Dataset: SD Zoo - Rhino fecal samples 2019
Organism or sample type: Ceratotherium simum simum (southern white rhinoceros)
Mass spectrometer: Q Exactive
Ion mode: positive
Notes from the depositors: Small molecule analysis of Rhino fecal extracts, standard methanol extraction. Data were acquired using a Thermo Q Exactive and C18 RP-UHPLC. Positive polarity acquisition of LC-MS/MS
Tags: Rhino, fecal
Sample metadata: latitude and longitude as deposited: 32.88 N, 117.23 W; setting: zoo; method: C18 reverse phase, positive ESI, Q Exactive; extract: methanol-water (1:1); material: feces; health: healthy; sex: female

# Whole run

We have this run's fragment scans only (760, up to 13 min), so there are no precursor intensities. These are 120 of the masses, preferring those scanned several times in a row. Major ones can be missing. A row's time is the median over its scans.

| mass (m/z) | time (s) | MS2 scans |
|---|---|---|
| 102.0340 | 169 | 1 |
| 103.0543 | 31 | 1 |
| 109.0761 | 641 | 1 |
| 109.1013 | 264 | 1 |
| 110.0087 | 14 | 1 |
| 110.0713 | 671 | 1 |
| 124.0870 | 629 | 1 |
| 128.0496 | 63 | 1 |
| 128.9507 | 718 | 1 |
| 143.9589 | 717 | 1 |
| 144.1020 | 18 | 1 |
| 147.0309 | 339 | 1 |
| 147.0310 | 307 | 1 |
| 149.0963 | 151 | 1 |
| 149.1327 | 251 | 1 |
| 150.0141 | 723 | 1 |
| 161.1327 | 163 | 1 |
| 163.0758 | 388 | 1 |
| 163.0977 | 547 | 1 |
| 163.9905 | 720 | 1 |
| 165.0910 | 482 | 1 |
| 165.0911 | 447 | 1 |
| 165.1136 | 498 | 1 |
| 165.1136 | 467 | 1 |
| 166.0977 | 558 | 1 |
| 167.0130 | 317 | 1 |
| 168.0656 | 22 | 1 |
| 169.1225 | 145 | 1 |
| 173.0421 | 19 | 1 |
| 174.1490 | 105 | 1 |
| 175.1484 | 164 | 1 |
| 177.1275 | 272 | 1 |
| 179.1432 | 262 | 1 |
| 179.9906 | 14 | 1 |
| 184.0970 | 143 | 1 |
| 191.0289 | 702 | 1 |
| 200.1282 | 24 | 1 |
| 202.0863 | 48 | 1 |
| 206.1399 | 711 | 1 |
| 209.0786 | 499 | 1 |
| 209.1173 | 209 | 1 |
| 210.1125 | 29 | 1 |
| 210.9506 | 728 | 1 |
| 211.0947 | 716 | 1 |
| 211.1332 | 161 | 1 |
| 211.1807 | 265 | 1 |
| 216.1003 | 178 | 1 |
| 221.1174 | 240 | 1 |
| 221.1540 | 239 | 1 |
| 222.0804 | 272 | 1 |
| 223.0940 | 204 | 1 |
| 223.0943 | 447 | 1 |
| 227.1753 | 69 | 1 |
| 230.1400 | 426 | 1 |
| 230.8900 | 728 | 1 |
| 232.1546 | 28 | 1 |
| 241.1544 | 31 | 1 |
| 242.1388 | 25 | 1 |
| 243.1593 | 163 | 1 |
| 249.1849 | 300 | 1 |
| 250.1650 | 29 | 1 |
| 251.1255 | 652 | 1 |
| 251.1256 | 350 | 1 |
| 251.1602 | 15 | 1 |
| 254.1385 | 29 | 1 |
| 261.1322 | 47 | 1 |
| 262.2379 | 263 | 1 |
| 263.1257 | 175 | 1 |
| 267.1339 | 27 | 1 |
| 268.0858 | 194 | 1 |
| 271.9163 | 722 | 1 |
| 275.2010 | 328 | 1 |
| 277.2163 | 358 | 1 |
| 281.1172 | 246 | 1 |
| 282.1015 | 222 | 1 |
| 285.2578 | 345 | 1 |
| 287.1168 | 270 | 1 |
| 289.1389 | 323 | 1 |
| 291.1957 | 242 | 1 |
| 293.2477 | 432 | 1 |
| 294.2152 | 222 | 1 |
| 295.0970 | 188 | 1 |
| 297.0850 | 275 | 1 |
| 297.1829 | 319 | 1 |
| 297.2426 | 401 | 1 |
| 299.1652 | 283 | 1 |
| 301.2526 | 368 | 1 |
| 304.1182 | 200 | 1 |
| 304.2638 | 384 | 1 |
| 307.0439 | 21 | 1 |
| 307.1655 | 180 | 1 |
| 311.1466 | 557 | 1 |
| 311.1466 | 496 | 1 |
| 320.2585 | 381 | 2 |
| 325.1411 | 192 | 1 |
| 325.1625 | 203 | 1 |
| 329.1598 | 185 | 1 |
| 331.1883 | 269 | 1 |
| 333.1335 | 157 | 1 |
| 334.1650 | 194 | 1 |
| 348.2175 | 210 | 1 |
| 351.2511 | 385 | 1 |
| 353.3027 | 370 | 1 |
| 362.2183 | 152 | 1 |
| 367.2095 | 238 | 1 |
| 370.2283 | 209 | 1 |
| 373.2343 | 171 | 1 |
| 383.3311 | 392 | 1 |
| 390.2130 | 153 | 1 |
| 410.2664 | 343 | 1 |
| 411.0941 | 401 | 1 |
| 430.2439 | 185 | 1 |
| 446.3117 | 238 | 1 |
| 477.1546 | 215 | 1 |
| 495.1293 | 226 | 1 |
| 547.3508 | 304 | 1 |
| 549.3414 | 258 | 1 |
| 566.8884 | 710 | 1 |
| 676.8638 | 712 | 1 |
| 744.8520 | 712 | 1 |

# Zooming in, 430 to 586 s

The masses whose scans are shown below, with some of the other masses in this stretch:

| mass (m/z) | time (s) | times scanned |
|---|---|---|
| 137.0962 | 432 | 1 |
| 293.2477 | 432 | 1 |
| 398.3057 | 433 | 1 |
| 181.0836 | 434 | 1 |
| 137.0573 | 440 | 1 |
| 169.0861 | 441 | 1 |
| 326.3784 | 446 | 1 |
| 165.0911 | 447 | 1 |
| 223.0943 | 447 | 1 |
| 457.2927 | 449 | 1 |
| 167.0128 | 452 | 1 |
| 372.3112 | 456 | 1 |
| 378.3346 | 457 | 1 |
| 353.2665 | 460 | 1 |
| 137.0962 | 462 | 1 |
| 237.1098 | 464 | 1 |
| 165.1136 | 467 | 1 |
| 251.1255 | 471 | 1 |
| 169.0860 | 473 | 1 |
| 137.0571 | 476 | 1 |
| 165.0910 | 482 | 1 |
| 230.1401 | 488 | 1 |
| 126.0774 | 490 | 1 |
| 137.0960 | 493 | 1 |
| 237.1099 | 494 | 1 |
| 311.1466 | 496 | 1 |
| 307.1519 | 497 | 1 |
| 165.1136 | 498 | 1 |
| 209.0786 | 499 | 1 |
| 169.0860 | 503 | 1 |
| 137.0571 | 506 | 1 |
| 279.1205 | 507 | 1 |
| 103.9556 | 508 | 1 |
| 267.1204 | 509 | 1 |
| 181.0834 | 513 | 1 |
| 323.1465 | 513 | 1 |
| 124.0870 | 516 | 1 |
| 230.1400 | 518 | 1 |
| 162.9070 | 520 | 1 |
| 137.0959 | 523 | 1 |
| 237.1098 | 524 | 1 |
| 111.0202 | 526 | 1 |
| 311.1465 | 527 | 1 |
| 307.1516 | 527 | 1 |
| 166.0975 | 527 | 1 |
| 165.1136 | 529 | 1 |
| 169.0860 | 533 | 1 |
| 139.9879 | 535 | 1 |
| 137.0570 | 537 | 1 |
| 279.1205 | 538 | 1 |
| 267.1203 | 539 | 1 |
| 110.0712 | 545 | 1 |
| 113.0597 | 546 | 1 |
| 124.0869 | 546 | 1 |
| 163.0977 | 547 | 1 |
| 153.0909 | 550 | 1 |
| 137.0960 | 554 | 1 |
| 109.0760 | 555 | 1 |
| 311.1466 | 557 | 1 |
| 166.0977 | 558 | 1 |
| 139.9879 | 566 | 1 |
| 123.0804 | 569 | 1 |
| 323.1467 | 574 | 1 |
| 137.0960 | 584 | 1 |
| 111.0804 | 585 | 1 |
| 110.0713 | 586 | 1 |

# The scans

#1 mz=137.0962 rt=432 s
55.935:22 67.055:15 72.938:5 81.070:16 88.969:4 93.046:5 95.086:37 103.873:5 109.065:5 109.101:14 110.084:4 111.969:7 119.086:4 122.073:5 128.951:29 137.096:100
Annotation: The ion is C9H13O+.
Peak assignments:
  m/z 67.055 C5H7+ (loss of C4H6O)
  m/z 81.070 C6H9+ (loss of C3H4O)
  m/z 95.086 C7H11+ (loss of C2H2O)
  m/z 109.065 C7H9O+ (loss of C2H4)
  m/z 109.101 C8H13+ (loss of CO)
  m/z 119.086 C9H11+ (loss of H2O)
  m/z 122.073 C8H10O+•
  m/z 137.096 C9H13O+ (precursor)

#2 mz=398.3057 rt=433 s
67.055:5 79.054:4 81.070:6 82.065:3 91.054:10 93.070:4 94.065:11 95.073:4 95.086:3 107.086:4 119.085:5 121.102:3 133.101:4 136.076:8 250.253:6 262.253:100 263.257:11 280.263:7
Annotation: The ion is C26H40NO2+.
Peak assignments:
  m/z 67.055 C5H7+
  m/z 81.070 C6H9+
  m/z 91.054 C7H7+
  m/z 93.070 C7H9+
  m/z 94.065 C6H8N+
  m/z 119.085 C9H11+
  m/z 136.076 C8H10NO+
  m/z 250.253 C17H32N+
  m/z 262.253 C18H32N+
  m/z 280.263 C18H34NO+

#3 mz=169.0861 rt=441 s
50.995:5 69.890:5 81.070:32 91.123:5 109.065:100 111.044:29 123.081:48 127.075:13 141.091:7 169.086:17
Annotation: C9H13O3+; most likely C9H12O3 as [M+H]+. No structure assigned.
Candidates for C9H12O3 [M+H]+, with the chance of each:
  3-methyl-2-(3-oxobutyl)-2H-furan-5-one, CC(=O)CCC1OC(=O)C=C1C 0.40
  3,5-dimethyl-5-(2-oxopropyl)furan-2-one, CC(=O)CC1(C)C=C(C)C(=O)O1 0.10
  CC(=O)CCC1=C(C)COC1=O (in silico) 0.05
  none of these 0.45
Peak assignments:
  m/z 81.070 C6H9+ (loss of C3H4O3)
  m/z 109.065 C7H9O+ (loss of C2H4O2)
  m/z 111.044 C6H7O2+ (loss of C3H6O)
  m/z 123.081 C8H11O+ (loss of CH2O2)
  m/z 127.075 C7H11O2+ (loss of C2H2O)
  m/z 141.091 C8H13O2+ (loss of CO)
  m/z 169.086 C9H13O3+ (precursor)

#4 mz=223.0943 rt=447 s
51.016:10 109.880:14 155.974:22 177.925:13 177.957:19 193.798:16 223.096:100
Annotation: Tentative composition C10H16NaO4+. A better scan would help confirm this.

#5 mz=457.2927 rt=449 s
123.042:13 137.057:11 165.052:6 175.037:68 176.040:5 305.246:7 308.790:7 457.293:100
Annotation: Formula candidates: C26H42NaO5+ 0.09. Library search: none.

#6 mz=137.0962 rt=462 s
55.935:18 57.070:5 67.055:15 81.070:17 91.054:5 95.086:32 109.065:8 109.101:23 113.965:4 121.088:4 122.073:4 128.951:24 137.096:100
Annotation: The ion is C9H13O+.
Peak assignments:
  m/z 57.070 C4H9+ (loss of C5H4O)
  m/z 67.055 C5H7+ (loss of C4H6O)
  m/z 81.070 C6H9+ (loss of C3H4O)
  m/z 91.054 C7H7+ (loss of C2H6O)
  m/z 95.086 C7H11+ (loss of C2H2O)
  m/z 109.065 C7H9O+ (loss of C2H4)
  m/z 109.101 C8H13+ (loss of CO)
  m/z 122.073 C8H10O+•
  m/z 137.096 C9H13O+ (precursor)

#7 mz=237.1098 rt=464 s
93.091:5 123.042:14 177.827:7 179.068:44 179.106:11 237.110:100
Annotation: The ion is C11H18NaO4+.
Peak assignments:
  m/z 123.042 C5H8NaO2+
  m/z 179.068 C8H12NaO3+ (loss of C3H6O)
  m/z 179.106 C11H15O2+
  m/z 237.110 C11H18NaO4+ (precursor)

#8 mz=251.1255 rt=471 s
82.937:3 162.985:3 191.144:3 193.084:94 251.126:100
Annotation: The ion is C12H20NaO4+.
Peak assignments:
  m/z 193.084 C9H14NaO3+ (loss of C3H6O)
  m/z 251.126 C12H20NaO4+ (precursor)

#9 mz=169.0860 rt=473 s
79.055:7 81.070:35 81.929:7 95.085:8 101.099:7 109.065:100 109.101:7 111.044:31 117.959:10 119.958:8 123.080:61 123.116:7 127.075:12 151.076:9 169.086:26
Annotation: C9H13O3+; most likely C9H12O3 as [M+H]+. No structure assigned.
Candidates for C9H12O3 [M+H]+, with the chance of each:
  3-methyl-2-(3-oxobutyl)-2H-furan-5-one, CC(=O)CCC1OC(=O)C=C1C 0.40
  3,5-dimethyl-5-(2-oxopropyl)furan-2-one, CC(=O)CC1(C)C=C(C)C(=O)O1 0.10
  CC(=O)CCC1=C(C)COC1=O (in silico) 0.05
  none of these 0.45
Peak assignments:
  m/z 79.055 C6H7+ (loss of C3H6O3)
  m/z 81.070 C6H9+ (loss of C3H4O3)
  m/z 95.085 C7H11+ (loss of C2H2O3)
  m/z 109.065 C7H9O+ (loss of C2H4O2)
  m/z 111.044 C6H7O2+ (loss of C3H6O)
  m/z 123.080 C8H11O+ (loss of CH2O2)
  m/z 127.075 C7H11O2+ (loss of C2H2O)
  m/z 151.076 C9H11O2+ (loss of H2O)
  m/z 169.086 C9H13O3+ (precursor)

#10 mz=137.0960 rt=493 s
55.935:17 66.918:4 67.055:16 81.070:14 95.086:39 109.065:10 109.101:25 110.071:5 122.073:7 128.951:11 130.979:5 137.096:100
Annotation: The ion is C9H13O+.
Peak assignments:
  m/z 67.055 C5H7+ (loss of C4H6O)
  m/z 81.070 C6H9+ (loss of C3H4O)
  m/z 95.086 C7H11+ (loss of C2H2O)
  m/z 109.065 C7H9O+ (loss of C2H4)
  m/z 109.101 C8H13+ (loss of CO)
  m/z 122.073 C8H10O+•
  m/z 137.096 C9H13O+ (precursor)

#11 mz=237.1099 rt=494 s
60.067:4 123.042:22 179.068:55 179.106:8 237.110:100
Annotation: The ion is C11H18NaO4+.
Peak assignments:
  m/z 123.042 C5H8NaO2+
  m/z 179.068 C8H12NaO3+ (loss of C3H6O)
  m/z 179.106 C11H15O2+
  m/z 237.110 C11H18NaO4+ (precursor)

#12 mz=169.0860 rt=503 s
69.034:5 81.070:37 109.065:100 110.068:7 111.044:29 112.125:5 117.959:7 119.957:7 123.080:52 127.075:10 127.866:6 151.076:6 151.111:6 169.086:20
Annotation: C9H13O3+; most likely C9H12O3 as [M+H]+. No structure assigned.
Candidates for C9H12O3 [M+H]+, with the chance of each:
  3-methyl-2-(3-oxobutyl)-2H-furan-5-one, CC(=O)CCC1OC(=O)C=C1C 0.40
  3,5-dimethyl-5-(2-oxopropyl)furan-2-one, CC(=O)CC1(C)C=C(C)C(=O)O1 0.10
  CC(=O)CCC1=C(C)COC1=O (in silico) 0.05
  none of these 0.45
Peak assignments:
  m/z 69.034 C4H5O+
  m/z 81.070 C6H9+ (loss of C3H4O3)
  m/z 109.065 C7H9O+ (loss of C2H4O2)
  m/z 111.044 C6H7O2+ (loss of C3H6O)
  m/z 123.080 C8H11O+ (loss of CH2O2)
  m/z 127.075 C7H11O2+ (loss of C2H2O)
  m/z 151.076 C9H11O2+ (loss of H2O)
  m/z 169.086 C9H13O3+ (precursor)

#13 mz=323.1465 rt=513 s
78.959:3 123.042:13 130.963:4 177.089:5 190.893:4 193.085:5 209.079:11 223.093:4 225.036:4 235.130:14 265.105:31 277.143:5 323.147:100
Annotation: C15H24NaO6+; most likely C15H24O6 as [M+Na]+. No structure assigned.
Peak assignments:
  m/z 123.042 C5H8NaO2+
  m/z 177.089 C9H14NaO2+
  m/z 209.079 C9H14NaO4+
  m/z 235.130 C12H20NaO3+ (loss of C3H4O3)
  m/z 265.105 C12H18NaO5+ (loss of C3H6O)
  m/z 323.147 C15H24NaO6+ (precursor)

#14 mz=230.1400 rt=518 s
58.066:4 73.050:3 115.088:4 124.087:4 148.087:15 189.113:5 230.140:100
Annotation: The ion is C12H16N5+.
Peak assignments:
  m/z 58.066 C3H8N+
  m/z 124.087 C6H10N3+
  m/z 148.087 C8H10N3+ (loss of C4H6N2)
  m/z 189.113 C10H13N4+ (loss of C2H3N)
  m/z 230.140 C12H16N5+ (precursor)

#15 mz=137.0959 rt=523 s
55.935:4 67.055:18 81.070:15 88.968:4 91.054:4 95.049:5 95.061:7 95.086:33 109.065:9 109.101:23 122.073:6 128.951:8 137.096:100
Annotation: The ion is C9H13O+.
Peak assignments:
  m/z 67.055 C5H7+ (loss of C4H6O)
  m/z 81.070 C6H9+ (loss of C3H4O)
  m/z 91.054 C7H7+ (loss of C2H6O)
  m/z 95.049 C6H7O+ (loss of C3H6)
  m/z 95.086 C7H11+ (loss of C2H2O)
  m/z 109.065 C7H9O+ (loss of C2H4)
  m/z 109.101 C8H13+ (loss of CO)
  m/z 122.073 C8H10O+•
  m/z 137.096 C9H13O+ (precursor)

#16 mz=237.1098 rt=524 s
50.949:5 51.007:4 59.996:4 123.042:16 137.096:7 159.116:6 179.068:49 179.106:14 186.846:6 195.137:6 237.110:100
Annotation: The ion is C11H18NaO4+.
Peak assignments:
  m/z 123.042 C5H8NaO2+
  m/z 137.096 C9H13O+
  m/z 179.068 C8H12NaO3+ (loss of C3H6O)
  m/z 179.106 C11H15O2+
  m/z 237.110 C11H18NaO4+ (precursor)

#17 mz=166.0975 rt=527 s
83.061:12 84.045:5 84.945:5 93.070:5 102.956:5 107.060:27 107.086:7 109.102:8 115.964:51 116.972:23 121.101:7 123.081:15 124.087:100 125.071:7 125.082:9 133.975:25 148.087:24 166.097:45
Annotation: C8H12N3O+; most likely C8H11N3O as [M+H]+. No structure assigned.
Peak assignments:
  m/z 83.061 C4H7N2+ (loss of C4H5NO)
  m/z 84.045 C4H6NO+ (loss of C4H6N2)
  m/z 93.070 C7H9+ (loss of CH3N3O)
  m/z 107.060 C6H7N2+ (loss of C2H5NO)
  m/z 124.087 C6H10N3+ (loss of C2H2O)
  m/z 125.071 C6H9N2O+ (loss of C2H3N)
  m/z 148.087 C8H10N3+ (loss of H2O)
  m/z 166.097 C8H12N3O+ (precursor)

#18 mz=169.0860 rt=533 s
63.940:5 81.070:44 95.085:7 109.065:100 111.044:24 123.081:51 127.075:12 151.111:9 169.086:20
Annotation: C9H13O3+; most likely C9H12O3 as [M+H]+. No structure assigned.
Candidates for C9H12O3 [M+H]+, with the chance of each:
  3-methyl-2-(3-oxobutyl)-2H-furan-5-one, CC(=O)CCC1OC(=O)C=C1C 0.24
  CC(=O)CCC1=C(C)COC1=O (in silico) 0.08
  3,5-dimethyl-5-(2-oxopropyl)furan-2-one, CC(=O)CC1(C)C=C(C)C(=O)O1 0.05
  2-(3-oxobutyl)cyclopentane-1,3-dione, CC(=O)CCC1C(=O)CCC1=O 0.03
  none of these 0.60
Peak assignments:
  m/z 81.070 C6H9+ (loss of C3H4O3)
  m/z 95.085 C7H11+ (loss of C2H2O3)
  m/z 109.065 C7H9O+ (loss of C2H4O2)
  m/z 111.044 C6H7O2+ (loss of C3H6O)
  m/z 123.081 C8H11O+ (loss of CH2O2)
  m/z 127.075 C7H11O2+ (loss of C2H2O)
  m/z 169.086 C9H13O3+ (precursor)

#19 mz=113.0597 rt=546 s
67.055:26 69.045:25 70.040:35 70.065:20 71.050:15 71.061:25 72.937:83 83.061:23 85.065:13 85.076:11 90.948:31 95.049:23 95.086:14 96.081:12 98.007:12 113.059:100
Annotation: Mass differences fit H2O to 95.049, CO to 85.065, C2H2O to 71.050, CH2O2 to 67.055. Low-mass fragments fit 95.049 C6H7O+, 85.065 C5H9O+, 83.061 C4H7N2+, 71.061 C3H7N2+, 71.050 C4H7O+, 70.040 C2H4N3+, 69.045 C3H5N2+, 67.055 C5H7+. No confident formula. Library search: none.

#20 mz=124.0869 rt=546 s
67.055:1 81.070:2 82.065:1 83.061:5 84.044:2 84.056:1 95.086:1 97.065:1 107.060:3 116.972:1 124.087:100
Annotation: The ion is C6H10N3+. Class: Diazines.
Peak assignments:
  m/z 67.055 C5H7+ (loss of CH3N3)
  m/z 82.065 C5H8N+ (loss of CH2N2)
  m/z 83.061 C4H7N2+ (loss of C2H3N)
  m/z 84.056 C3H6N3+ (loss of C3H4)
  m/z 107.060 C6H7N2+ (loss of NH3)
  m/z 124.087 C6H10N3+ (precursor)

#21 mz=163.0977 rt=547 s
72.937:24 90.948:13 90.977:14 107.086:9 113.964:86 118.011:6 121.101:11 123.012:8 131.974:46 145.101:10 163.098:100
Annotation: The ion is C8H11N4+. A better scan would help confirm this. Some main peaks are unassigned, so the spectrum may be mixed.

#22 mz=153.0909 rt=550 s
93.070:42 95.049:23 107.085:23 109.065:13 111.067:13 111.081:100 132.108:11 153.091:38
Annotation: The ion is C9H13O2+.
Peak assignments:
  m/z 93.070 C7H9+ (loss of C2H4O2)
  m/z 95.049 C6H7O+ (loss of C3H6O)
  m/z 107.085 C8H11+ (loss of CH2O2)
  m/z 109.065 C7H9O+ (loss of C2H4O)
  m/z 111.081 C7H11O+ (loss of C2H2O)
  m/z 153.091 C9H13O2+ (precursor)

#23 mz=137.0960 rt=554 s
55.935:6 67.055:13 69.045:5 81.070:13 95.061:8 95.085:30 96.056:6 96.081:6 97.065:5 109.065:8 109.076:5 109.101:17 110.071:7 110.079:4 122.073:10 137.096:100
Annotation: The ion is C9H13O+.
Peak assignments:
  m/z 67.055 C5H7+ (loss of C4H6O)
  m/z 81.070 C6H9+ (loss of C3H4O)
  m/z 95.085 C7H11+ (loss of C2H2O)
  m/z 97.065 C6H9O+ (loss of C3H4)
  m/z 109.065 C7H9O+ (loss of C2H4)
  m/z 109.101 C8H13+ (loss of CO)
  m/z 122.073 C8H10O+•
  m/z 137.096 C9H13O+ (precursor)

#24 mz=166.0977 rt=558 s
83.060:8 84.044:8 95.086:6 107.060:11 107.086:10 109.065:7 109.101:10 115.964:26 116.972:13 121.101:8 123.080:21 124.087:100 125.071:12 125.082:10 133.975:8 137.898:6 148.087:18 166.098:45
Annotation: C8H12N3O+; most likely C8H11N3O as [M+H]+. No structure assigned.
Peak assignments:
  m/z 83.060 C4H7N2+ (loss of C4H5NO)
  m/z 84.044 C4H6NO+ (loss of C4H6N2)
  m/z 95.086 C7H11+ (loss of CHN3O)
  m/z 107.060 C6H7N2+ (loss of C2H5NO)
  m/z 109.065 C7H9O+ (loss of CH3N3)
  m/z 124.087 C6H10N3+ (loss of C2H2O)
  m/z 125.071 C6H9N2O+ (loss of C2H3N)
  m/z 148.087 C8H10N3+ (loss of H2O)
  m/z 166.098 C8H12N3O+ (precursor)

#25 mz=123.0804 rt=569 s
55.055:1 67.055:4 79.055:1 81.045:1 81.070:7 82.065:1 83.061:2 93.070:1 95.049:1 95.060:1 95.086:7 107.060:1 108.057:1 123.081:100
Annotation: C8H11O+; most likely C8H10O as [M+H]+. No structure assigned. Class: Phenols.
Candidates for C8H10O [M+H]+, with the chance of each:
  3,4-Xylenol, Cc1ccc(O)cc1C 0.08
  2,6-Xylenol, Cc1cccc(C)c1O 0.06
  4-Ethylphenol, CCc1ccc(O)cc1 0.05
  2,4-dimethylphenol, Cc1ccc(O)c(C)c1 0.04
  2,3-dimethylphenol, Cc1cccc(O)c1C 0.04
  none of these 0.73
Peak assignments:
  m/z 55.055 C4H7+ (loss of C4H4O)
  m/z 67.055 C5H7+ (loss of C3H4O)
  m/z 79.055 C6H7+ (loss of C2H4O)
  m/z 81.070 C6H9+ (loss of C2H2O)
  m/z 93.070 C7H9+ (loss of CH2O)
  m/z 95.049 C6H7O+ (loss of C2H4)
  m/z 95.086 C7H11+ (loss of CO)
  m/z 108.057 C7H8O+•
  m/z 123.081 C8H11O+ (precursor)

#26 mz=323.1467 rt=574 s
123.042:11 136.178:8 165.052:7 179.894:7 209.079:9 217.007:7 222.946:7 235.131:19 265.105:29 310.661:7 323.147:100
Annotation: C15H24NaO6+; most likely C15H24O6 as [M+Na]+. No structure assigned.
Candidates for C15H24O6 [M+Na]+, with the chance of each:
  C=CCOC1C(C2COC(C)(C)O2)OC2OC(C)(C)OC21 0.06
  C=CCC1(O)C(C2COC(C)(C)O2)OC2OC(C)(C)OC21 0.06
  C=CC1(O)C2OC(C)(C)OC2OC1(C)C1COC(C)(C)O1 0.03
  none of these 0.85
Peak assignments:
  m/z 123.042 C5H8NaO2+
  m/z 165.052 C7H10NaO3+
  m/z 209.079 C9H14NaO4+
  m/z 235.131 C12H20NaO3+ (loss of C3H4O3)
  m/z 265.105 C12H18NaO5+ (loss of C3H6O)
  m/z 323.147 C15H24NaO6+ (precursor)

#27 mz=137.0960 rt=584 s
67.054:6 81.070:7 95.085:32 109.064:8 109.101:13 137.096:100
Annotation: The ion is C9H13O+.
Candidates for C9H12O [M+H]+, with the chance of each:
  4-Ethyl-2-methylphenol, CCc1ccc(O)c(C)c1 0.05
  2-Ethyl-6-methylphenol, CCc1cccc(C)c1O 0.04
  Cc1ccc(C(C)O)cc1 0.04
  2-Ethyl-4-methylphenol, CCc1cc(C)ccc1O 0.03
  none of these 0.84
Peak assignments:
  m/z 67.054 C5H7+ (loss of C4H6O)
  m/z 81.070 C6H9+ (loss of C3H4O)
  m/z 95.085 C7H11+ (loss of C2H2O)
  m/z 109.064 C7H9O+ (loss of C2H4)
  m/z 109.101 C8H13+ (loss of CO)
  m/z 137.096 C9H13O+ (precursor)

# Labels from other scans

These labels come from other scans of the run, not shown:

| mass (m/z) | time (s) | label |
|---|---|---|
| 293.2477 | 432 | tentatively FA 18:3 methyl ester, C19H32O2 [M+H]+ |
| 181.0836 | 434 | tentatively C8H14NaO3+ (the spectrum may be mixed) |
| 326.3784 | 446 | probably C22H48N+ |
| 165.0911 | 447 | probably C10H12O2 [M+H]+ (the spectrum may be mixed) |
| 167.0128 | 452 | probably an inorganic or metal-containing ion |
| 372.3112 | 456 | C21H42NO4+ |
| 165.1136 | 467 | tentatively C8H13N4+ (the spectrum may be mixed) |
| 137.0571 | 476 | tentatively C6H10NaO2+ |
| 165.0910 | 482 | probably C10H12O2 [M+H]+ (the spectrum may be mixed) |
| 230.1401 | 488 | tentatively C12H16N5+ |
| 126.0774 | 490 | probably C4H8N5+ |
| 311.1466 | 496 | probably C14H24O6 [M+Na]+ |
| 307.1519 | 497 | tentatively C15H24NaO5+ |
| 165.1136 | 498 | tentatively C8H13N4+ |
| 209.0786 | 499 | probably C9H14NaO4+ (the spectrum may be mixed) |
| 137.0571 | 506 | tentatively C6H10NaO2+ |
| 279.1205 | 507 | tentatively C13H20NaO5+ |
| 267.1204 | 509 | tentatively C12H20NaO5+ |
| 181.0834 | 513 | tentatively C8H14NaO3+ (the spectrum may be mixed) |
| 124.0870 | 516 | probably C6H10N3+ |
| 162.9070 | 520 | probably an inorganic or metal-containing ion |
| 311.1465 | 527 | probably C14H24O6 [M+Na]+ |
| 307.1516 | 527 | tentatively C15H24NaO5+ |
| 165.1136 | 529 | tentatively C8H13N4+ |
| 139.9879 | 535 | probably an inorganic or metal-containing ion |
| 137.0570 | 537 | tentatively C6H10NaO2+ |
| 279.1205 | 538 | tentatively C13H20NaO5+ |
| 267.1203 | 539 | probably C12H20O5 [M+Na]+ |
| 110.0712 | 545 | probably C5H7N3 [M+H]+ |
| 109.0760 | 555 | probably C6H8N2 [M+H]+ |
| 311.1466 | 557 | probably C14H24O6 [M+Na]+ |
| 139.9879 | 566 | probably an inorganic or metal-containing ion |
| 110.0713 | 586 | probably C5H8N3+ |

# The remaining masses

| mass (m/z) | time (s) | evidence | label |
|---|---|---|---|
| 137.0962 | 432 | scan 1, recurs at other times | C9H13O+ (perhaps background, or a peak's tail) |
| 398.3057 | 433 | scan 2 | C26H40NO2+ |
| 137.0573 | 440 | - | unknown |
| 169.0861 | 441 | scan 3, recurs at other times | probably C9H12O3 [M+H]+ (perhaps background, or a peak's tail) |
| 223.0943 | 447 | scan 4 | tentatively C10H16NaO4+ |
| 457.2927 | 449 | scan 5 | unknown |
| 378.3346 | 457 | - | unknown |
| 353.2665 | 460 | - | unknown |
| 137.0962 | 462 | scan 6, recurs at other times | C9H13O+ (perhaps background, or a peak's tail) |
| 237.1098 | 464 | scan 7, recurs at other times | C11H18NaO4+ (perhaps background, or a peak's tail) |
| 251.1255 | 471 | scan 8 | C12H20NaO4+ |
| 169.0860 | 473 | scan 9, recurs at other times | probably C9H12O3 [M+H]+ (perhaps background, or a peak's tail) |
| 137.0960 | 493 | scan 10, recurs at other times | C9H13O+ (perhaps background, or a peak's tail) |
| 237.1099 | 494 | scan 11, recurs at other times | C11H18NaO4+ (perhaps background, or a peak's tail) |
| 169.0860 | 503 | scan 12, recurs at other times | probably C9H12O3 [M+H]+ (perhaps background, or a peak's tail) |
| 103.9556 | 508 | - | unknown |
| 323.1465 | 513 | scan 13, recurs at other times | probably C15H24O6 [M+Na]+ (perhaps background, or a peak's tail) |
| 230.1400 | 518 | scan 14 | C12H16N5+ |
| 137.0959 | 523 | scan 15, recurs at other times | C9H13O+ (perhaps background, or a peak's tail) |
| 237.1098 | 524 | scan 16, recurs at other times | C11H18NaO4+ (perhaps background, or a peak's tail) |
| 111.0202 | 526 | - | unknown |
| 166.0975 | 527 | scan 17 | probably C8H11N3O [M+H]+ |
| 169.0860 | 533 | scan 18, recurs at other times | probably C9H12O3 [M+H]+ (perhaps background, or a peak's tail) |
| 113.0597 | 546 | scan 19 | unknown |
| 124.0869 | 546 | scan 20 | C6H10N3+ |
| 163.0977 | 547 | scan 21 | probably C8H11N4+ (the spectrum may be mixed) |
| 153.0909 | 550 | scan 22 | C9H13O2+ |
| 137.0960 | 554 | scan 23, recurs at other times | C9H13O+ (perhaps background, or a peak's tail) |
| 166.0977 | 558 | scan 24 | probably C8H11N3O [M+H]+ |
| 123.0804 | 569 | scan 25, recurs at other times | probably C8H10O [M+H]+ (perhaps background, or a peak's tail) |
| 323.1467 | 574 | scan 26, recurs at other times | probably C15H24O6 [M+Na]+ (perhaps background, or a peak's tail) |
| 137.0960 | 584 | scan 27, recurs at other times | C9H13O+ (perhaps background, or a peak's tail) |
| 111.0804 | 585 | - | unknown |